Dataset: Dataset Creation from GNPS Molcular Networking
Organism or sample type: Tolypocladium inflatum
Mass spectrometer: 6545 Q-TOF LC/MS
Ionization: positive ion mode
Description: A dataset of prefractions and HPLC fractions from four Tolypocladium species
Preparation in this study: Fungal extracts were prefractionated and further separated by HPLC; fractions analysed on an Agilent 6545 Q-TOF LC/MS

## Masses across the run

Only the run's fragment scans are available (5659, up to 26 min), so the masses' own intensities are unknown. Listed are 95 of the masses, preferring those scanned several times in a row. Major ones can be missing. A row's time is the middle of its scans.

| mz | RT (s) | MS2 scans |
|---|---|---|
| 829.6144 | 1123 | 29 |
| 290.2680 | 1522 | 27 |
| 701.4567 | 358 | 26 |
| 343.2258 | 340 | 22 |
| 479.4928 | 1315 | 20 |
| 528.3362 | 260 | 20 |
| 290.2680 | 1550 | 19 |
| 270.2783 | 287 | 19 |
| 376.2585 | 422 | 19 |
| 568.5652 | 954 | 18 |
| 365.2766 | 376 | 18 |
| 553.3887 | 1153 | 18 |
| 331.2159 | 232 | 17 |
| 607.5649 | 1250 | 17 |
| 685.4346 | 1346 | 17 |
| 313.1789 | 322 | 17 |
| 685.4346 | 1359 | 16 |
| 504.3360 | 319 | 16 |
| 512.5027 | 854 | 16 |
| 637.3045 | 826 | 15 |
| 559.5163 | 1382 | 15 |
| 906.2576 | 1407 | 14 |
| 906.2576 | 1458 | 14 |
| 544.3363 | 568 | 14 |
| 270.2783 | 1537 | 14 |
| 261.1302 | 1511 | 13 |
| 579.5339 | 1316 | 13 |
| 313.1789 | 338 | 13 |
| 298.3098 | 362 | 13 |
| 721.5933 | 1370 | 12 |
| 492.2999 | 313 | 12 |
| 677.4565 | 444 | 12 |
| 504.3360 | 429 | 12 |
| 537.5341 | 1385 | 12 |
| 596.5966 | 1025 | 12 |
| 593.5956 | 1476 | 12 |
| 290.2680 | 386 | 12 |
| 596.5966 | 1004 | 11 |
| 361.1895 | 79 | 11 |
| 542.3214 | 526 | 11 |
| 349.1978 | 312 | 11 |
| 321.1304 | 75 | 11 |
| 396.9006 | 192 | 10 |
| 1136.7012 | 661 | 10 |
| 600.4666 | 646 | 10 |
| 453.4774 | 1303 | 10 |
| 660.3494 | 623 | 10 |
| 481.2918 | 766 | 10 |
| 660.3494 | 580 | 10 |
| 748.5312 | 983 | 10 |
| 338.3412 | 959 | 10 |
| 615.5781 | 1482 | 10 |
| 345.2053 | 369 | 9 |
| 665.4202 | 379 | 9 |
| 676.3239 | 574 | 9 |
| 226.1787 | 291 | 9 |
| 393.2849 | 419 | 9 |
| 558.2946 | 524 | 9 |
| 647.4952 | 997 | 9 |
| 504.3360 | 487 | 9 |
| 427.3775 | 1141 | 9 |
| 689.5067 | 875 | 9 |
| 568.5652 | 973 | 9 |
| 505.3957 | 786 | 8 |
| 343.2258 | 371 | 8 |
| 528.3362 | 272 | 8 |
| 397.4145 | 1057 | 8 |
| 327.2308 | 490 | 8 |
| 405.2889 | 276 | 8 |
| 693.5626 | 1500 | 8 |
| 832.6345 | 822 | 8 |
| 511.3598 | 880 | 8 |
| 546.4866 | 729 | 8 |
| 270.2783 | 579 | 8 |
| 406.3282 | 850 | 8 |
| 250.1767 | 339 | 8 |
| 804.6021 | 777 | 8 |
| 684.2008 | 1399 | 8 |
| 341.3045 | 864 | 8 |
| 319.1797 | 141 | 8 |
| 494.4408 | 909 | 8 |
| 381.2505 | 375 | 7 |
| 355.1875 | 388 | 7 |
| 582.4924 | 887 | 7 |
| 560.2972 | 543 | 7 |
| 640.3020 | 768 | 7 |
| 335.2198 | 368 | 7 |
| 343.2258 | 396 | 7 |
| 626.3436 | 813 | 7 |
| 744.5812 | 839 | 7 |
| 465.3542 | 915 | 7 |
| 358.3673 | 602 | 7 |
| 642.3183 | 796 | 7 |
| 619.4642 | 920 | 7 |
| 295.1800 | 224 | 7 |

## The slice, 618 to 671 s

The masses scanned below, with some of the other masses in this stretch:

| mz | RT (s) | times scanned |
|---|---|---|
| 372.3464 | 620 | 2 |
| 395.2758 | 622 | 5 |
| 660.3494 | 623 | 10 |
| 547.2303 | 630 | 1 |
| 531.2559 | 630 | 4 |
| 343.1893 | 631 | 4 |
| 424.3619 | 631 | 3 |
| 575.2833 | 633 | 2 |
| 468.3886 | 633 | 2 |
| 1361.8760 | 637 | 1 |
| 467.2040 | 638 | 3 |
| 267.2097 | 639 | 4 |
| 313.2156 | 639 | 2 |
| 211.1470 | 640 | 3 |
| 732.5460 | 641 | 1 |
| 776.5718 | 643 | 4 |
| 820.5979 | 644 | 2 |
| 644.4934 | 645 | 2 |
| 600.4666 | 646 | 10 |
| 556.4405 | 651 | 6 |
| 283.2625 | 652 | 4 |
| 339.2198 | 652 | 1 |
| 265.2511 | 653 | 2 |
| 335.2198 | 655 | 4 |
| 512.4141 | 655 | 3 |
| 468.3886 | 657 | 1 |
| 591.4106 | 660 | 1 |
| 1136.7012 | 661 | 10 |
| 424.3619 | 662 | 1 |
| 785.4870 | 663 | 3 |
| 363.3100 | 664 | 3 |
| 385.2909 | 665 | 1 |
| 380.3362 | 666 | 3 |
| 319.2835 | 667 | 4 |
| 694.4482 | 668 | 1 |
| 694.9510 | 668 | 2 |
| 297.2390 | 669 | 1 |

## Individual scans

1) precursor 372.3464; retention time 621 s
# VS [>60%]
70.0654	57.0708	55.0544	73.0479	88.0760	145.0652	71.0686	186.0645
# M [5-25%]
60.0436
The ion is C22H46NO3+. (p = 0.91).
Assigned peaks: 88.0760 C4H10NO+ | 70.0654 C4H8N+ | 60.0436 C2H6NO+ | 57.0708 C4H9+ | 55.0544 C4H7+

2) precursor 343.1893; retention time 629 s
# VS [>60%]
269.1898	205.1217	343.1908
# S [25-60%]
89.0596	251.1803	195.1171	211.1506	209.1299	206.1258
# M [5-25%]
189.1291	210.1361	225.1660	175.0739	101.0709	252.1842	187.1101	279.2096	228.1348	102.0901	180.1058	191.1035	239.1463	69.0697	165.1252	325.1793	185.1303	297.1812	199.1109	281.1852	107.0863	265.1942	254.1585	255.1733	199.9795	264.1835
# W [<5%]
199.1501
The ion is C21H27O4+. (p = 0.99).
Assigned peaks: 343.1908 precursor | 325.1793 C21H25O3+ (loss of H2O) | 269.1898 C19H25O+ (loss of C2H2O3) | 251.1803 C19H23+ (loss of C2H4O4) | 205.1217 C13H17O2+ | 195.1171 C15H15+ | 107.0863 C8H11+ | 69.0697 C5H9+

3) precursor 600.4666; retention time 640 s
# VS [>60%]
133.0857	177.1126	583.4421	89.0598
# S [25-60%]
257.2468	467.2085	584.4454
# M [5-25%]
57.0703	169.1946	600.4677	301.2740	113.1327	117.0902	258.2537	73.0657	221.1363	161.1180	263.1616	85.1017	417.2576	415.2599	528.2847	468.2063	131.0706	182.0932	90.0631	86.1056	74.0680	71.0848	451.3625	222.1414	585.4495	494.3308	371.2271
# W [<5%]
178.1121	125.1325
[M+NH4]+ of C30H62O10. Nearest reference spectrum Polidocanol, CCCCCCCCCCCCOCCOCCOCCOCCOCCOCCOCCOCCOCCO; the fit is partial, so an isomer is as likely. Chain isomers are possible.
Assigned peaks: 600.4677 precursor | 583.4421 C30H63O10+ (loss of NH3) | 371.2271 C16H35O9+ | 301.2740 C18H37O3+ | 257.2468 C16H33O2+ | 177.1126 C8H17O4+ | 169.1946 C12H25+ | 161.1180 C8H17O3+ | 133.0857 C6H13O3+ | 131.0706 C6H11O3+ | 125.1325 C9H17+ | 117.0902 C6H13O2+ | 113.1327 C8H17+ | 89.0598 C4H9O2+ | 85.1017 C6H13+ | 73.0657 C4H9O+ | 71.0848 C5H11+ | 57.0703 C4H9+

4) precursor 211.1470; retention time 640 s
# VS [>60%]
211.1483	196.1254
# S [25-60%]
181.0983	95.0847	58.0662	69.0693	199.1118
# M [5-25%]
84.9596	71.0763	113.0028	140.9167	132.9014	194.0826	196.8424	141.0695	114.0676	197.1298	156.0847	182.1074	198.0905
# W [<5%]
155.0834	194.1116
Ion formula probably C16H19+. Possibly formed in the source.

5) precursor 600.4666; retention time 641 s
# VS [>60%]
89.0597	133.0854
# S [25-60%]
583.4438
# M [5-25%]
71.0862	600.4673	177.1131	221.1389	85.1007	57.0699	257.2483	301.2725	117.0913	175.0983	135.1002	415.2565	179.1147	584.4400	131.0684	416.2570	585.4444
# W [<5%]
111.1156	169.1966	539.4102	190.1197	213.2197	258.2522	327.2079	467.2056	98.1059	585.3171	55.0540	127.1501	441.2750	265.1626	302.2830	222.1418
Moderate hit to Polidocanol, CCCCCCCCCCCCOCCOCCOCCOCCOCCOCCOCCOCCOCCO; C30H62O10 as [M+NH4]+. The formula is firmer than the structure. Chain, branch and double-bond positions are not determined.
Assigned peaks: 600.4673 precursor | 583.4438 C30H63O10+ (loss of NH3) | 257.2483 C16H33O2+ | 221.1389 C10H21O5+ | 177.1131 C8H17O4+ | 133.0854 C6H13O3+ | 117.0913 C6H13O2+ | 89.0597 C4H9O2+ | 85.1007 C6H13+ | 71.0862 C5H11+ | 57.0699 C4H9+

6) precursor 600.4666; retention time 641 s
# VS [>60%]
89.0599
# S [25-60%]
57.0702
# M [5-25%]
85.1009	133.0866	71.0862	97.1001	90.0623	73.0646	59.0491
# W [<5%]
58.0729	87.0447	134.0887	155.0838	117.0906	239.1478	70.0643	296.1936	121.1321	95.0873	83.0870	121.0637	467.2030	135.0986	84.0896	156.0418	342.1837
Formula C30H62O10, ion [M+NH4]+. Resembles Polidocanol (CCCCCCCCCCCCOCCOCCOCCOCCOCCOCCOCCOCCOCCO) but not peak for peak; possibly an isomer. The spectrum does not place double bonds or branches.
Assigned peaks: 133.0866 C6H13O3+ | 117.0906 C6H13O2+ | 89.0599 C4H9O2+ | 87.0447 C4H7O2+ | 85.1009 C6H13+ | 73.0646 C4H9O+ | 71.0862 C5H11+ | 57.0702 C4H9+

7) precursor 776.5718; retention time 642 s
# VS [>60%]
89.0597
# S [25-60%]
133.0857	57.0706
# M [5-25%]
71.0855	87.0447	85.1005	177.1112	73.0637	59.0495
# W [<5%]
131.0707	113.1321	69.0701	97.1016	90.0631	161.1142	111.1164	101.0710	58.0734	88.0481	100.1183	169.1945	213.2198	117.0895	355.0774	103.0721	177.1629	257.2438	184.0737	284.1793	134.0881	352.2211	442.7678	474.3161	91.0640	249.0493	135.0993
Ion C38H82NO14+, likely [M+NH4]+ of C38H78O14; structure open. (p = 0.91).
Chance of each structure for C38H78O14 [M+NH4]+: CCCCCCCCCCCCOCCOCCOCCOCCOCCOCCOCCOCCOCCOCCOCCOCCOCCO: 47% | something else: 53%
Assigned peaks: 133.0857 C6H13O3+ | 131.0707 C6H11O3+ | 113.1321 C8H17+ | 97.1016 C7H13+ | 89.0597 C4H9O2+ | 87.0447 C4H7O2+ | 85.1005 C6H13+ | 71.0855 C5H11+ | 69.0701 C5H9+ | 59.0495 C3H7O+ | 57.0706 C4H9+

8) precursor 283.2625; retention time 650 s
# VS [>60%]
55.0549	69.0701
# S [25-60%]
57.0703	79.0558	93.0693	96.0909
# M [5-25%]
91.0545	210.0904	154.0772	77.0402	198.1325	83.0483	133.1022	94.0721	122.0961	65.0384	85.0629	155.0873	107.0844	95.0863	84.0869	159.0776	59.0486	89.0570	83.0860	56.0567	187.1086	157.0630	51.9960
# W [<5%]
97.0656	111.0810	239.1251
The ion is C18H35O2+. Possibly formed in the source. (p = 1.00).
Assigned peaks: 133.1022 C10H13+ | 97.0656 C6H9O+ | 95.0863 C7H11+ | 93.0693 C7H9+ | 91.0545 C7H7+ | 83.0860 C6H11+ | 83.0483 C5H7O+ | 69.0701 C5H9+ | 65.0384 C5H5+ | 59.0486 C3H7O+ | 57.0703 C4H9+ | 55.0549 C4H7+

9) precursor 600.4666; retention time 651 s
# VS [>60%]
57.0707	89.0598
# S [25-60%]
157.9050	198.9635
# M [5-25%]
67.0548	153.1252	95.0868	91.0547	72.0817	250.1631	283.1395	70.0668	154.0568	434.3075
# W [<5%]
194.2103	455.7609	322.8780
Polidocanol, CCCCCCCCCCCCOCCOCCOCCOCCOCCOCCOCCOCCOCCO or a close isomer (C30H62O10, [M+NH4]+). (p = 1.00). Class: Organooxygen compounds.
Chance of each structure for C30H62O10 [M+NH4]+: Polidocanol, CCCCCCCCCCCCOCCOCCOCCOCCOCCOCCOCCOCCOCCO: 44% | CCCCCCOCCOCCOCCOCCOCCOCCOCCOCCOCCOCCCCCC: 6% | CCCCCCCCCCCCC(O)COCCOCCOCCOCCOCCOCCOCCOCCO: 6% | CCCCCCCCOCCOCCOCCOCCOCCOCCOCCOCCOCCOCCCC: 3% | something else: 41%
Assigned peaks: 283.1395 C11H23O8+ | 91.0547 C7H7+ | 89.0598 C4H9O2+ | 67.0548 C5H7+ | 57.0707 C4H9+

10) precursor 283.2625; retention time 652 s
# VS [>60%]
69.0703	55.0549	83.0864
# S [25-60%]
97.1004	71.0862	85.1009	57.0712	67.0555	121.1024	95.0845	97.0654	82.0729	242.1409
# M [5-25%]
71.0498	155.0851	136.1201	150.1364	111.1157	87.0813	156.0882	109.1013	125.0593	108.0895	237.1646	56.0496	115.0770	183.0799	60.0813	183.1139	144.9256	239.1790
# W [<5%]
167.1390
The ion is C18H35O2+. Possibly formed in the source. (p = 1.00).
Assigned peaks: 109.1013 C8H13+ | 97.1004 C7H13+ | 97.0654 C6H9O+ | 87.0813 C5H11O+ | 85.1009 C6H13+ | 83.0864 C6H11+ | 71.0862 C5H11+ | 71.0498 C4H7O+ | 69.0703 C5H9+ | 55.0549 C4H7+

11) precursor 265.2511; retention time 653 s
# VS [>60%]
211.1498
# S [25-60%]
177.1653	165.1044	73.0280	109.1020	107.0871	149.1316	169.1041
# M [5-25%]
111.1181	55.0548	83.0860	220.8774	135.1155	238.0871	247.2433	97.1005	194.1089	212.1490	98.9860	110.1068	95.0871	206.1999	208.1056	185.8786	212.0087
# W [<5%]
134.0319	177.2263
The ion is C18H33O+. A better scan would help confirm this. Much of the strong signal is not assigned to this ion.

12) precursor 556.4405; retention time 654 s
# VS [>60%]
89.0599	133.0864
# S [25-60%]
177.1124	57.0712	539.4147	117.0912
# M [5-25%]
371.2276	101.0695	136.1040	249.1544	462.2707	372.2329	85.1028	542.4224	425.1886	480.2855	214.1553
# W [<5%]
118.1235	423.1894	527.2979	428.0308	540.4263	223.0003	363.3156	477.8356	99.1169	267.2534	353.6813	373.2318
Ion C28H62NO9+, likely [M+NH4]+ of C28H58O9; structure open. (p = 0.99). Class: Organooxygen compounds.
Chance of each structure for C28H58O9 [M+NH4]+: Octaethylene glycol monododecyl ether, CCCCCCCCCCCCOCCOCCOCCOCCOCCOCCOCCOCCO: 50% | something else: 50%
Assigned peaks: 539.4147 C28H59O9+ (loss of NH3) | 371.2276 C16H35O9+ | 177.1124 C8H17O4+ | 133.0864 C6H13O3+ | 117.0912 C6H13O2+ | 89.0599 C4H9O2+

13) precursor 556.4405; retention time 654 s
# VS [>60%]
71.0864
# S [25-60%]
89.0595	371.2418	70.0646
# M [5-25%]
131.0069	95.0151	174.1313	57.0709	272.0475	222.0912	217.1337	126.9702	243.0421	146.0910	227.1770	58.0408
The ion is C28H62NO9+. (p = 0.95).
Assigned peaks: 89.0595 C4H9O2+ | 71.0864 C5H11+ | 57.0709 C4H9+

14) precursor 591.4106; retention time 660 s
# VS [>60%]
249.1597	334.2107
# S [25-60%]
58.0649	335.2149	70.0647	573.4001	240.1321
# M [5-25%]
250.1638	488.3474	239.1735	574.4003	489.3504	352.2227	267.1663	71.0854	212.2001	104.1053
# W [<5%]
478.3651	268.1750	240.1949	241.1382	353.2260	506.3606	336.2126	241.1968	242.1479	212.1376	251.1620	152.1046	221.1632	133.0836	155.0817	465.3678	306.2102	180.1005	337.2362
Low-mass fragments fit 71.0854 C5H11+, 70.0647 C4H8N+, 58.0649 C3H8N+. Possible markers: 70.0647 (proline immonium). Ranked ion formulas (unconfirmed): C32H55N4O6+, score 0.27. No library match.

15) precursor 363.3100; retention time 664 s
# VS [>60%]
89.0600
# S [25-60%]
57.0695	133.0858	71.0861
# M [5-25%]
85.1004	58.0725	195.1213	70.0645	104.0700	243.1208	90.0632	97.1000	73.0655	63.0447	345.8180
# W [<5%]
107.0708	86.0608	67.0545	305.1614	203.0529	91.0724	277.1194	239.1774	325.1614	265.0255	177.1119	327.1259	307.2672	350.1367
[M+H]+ of C20H42O5; probably 3,6,9,12-Tetraoxatetracosan-1-ol, CCCCCCCCCCCCOCCOCCOCCOCCO or a near isomer. (p = 0.87).
Assigned peaks: 107.0708 C4H11O3+ | 85.1004 C6H13+ | 73.0655 C4H9O+ | 71.0861 C5H11+ | 63.0447 C2H7O2+ | 57.0695 C4H9+

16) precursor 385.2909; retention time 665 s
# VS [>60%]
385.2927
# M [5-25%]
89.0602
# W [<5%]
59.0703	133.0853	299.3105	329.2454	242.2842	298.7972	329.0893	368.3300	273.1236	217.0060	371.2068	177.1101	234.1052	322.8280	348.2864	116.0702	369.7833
Elutes with scan 15, and the two masses fit one molecule, C20H42O5, as [M+H]+ there and [M+Na]+ here. The ion is then C20H42NaO5+.

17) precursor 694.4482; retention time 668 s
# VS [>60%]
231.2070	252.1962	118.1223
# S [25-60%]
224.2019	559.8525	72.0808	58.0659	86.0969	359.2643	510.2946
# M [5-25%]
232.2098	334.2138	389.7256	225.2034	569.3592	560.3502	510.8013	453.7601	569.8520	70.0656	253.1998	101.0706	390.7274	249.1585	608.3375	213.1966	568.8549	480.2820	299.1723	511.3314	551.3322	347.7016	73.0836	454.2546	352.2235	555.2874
Low-mass fragments fit 118.1223 C6H16NO+, 101.0706 C4H9N2O+, 86.0969 C5H12N+, 72.0808 C4H10N+, 70.0656 C4H8N+. Possible markers: 86.0969 (leucine or isoleucine immonium). No confident formula. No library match.

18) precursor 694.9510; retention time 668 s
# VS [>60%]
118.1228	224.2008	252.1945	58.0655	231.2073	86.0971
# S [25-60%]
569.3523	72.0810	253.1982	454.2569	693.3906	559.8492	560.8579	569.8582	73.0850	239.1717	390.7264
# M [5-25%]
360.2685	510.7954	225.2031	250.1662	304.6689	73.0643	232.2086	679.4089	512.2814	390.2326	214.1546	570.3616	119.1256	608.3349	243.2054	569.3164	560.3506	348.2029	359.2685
Low-mass fragments fit 118.1228 C6H16NO+, 86.0971 C5H12N+, 72.0810 C4H10N+, 58.0655 C3H8N+. Possible markers: 86.0971 (leucine or isoleucine immonium). No confident formula. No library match.

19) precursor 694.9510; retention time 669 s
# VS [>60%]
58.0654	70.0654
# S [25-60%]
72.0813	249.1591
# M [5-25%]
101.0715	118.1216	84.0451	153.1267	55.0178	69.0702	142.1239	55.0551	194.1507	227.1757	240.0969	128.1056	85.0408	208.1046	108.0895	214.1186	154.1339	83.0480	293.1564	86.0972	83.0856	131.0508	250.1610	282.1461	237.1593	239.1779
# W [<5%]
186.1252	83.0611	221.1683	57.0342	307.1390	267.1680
Low-mass fragments fit 154.1339 C8H16N3+, 101.0715 C4H9N2O+, 86.0972 C5H12N+, 84.0451 C4H6NO+, 83.0856 C6H11+, 72.0813 C4H10N+, 70.0654 C4H8N+, 69.0702 C5H9+, 58.0654 C3H8N+, 55.0178 C3H3O+. Possible markers: 84.0451 (glutamate or glutamine fragment), 70.0654 (proline immonium). No confident formula. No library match.

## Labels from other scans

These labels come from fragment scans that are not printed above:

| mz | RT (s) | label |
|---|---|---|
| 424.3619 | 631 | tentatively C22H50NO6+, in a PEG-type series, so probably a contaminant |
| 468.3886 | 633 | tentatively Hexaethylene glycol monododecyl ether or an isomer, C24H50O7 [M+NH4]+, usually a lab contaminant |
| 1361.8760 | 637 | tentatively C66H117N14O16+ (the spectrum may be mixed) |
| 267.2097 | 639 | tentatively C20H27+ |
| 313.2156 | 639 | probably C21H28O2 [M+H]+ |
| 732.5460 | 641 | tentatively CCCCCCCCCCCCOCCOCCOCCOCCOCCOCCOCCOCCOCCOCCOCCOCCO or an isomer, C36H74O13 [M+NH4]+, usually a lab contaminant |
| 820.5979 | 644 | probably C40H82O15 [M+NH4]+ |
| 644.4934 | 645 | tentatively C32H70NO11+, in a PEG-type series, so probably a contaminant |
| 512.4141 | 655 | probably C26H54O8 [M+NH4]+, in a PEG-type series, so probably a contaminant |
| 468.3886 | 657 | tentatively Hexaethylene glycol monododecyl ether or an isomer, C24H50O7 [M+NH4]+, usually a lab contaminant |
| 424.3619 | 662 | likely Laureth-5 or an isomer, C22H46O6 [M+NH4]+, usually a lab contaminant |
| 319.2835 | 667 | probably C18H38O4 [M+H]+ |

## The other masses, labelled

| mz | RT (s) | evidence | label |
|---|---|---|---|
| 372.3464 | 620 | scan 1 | C22H46NO3+ |
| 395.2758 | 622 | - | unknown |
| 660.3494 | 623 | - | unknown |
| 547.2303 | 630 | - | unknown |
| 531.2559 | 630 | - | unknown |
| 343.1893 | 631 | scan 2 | C21H27O4+ |
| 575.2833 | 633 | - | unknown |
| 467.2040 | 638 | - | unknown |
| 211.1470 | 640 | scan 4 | tentatively C16H19+ |
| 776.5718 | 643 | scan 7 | probably C38H78O14 [M+NH4]+ |
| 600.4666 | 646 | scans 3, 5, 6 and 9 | Polidocanol or an isomer, C30H62O10 [M+NH4]+, usually a lab contaminant |
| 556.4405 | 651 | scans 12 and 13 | probably C28H58O9 [M+NH4]+, in a PEG-type series, so probably a contaminant |
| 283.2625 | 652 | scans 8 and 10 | C18H35O2+ |
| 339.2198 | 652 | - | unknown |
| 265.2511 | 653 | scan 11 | probably C18H33O+ (the spectrum may be mixed) |
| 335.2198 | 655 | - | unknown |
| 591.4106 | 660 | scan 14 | unknown |
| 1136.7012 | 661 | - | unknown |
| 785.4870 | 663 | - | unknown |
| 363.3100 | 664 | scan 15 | likely 3,6,9,12-Tetraoxatetracosan-1-ol or an isomer, C20H42O5 [M+H]+, usually a lab contaminant |
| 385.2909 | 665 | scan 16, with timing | probably [M+Na]+ of the molecule that gives 363.3100 (likely 3,6,9,12-Tetraoxatetracosan-1-ol or an isomer), usually a lab contaminant |
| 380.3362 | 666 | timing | probably [M+NH4]+ of the molecule that gives 363.3100 (likely 3,6,9,12-Tetraoxatetracosan-1-ol or an isomer), usually a lab contaminant |
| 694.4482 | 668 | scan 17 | unknown |
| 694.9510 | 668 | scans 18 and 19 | unknown |
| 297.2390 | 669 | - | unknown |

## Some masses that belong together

- At 664 s, 3 masses probably come from one molecule, likely 3,6,9,12-Tetraoxatetracosan-1-ol or an isomer (C20H42O5), usually a lab contaminant: 363.3100 [M+H]+, 385.2909 [M+Na]+ and 380.3362 [M+NH4]+.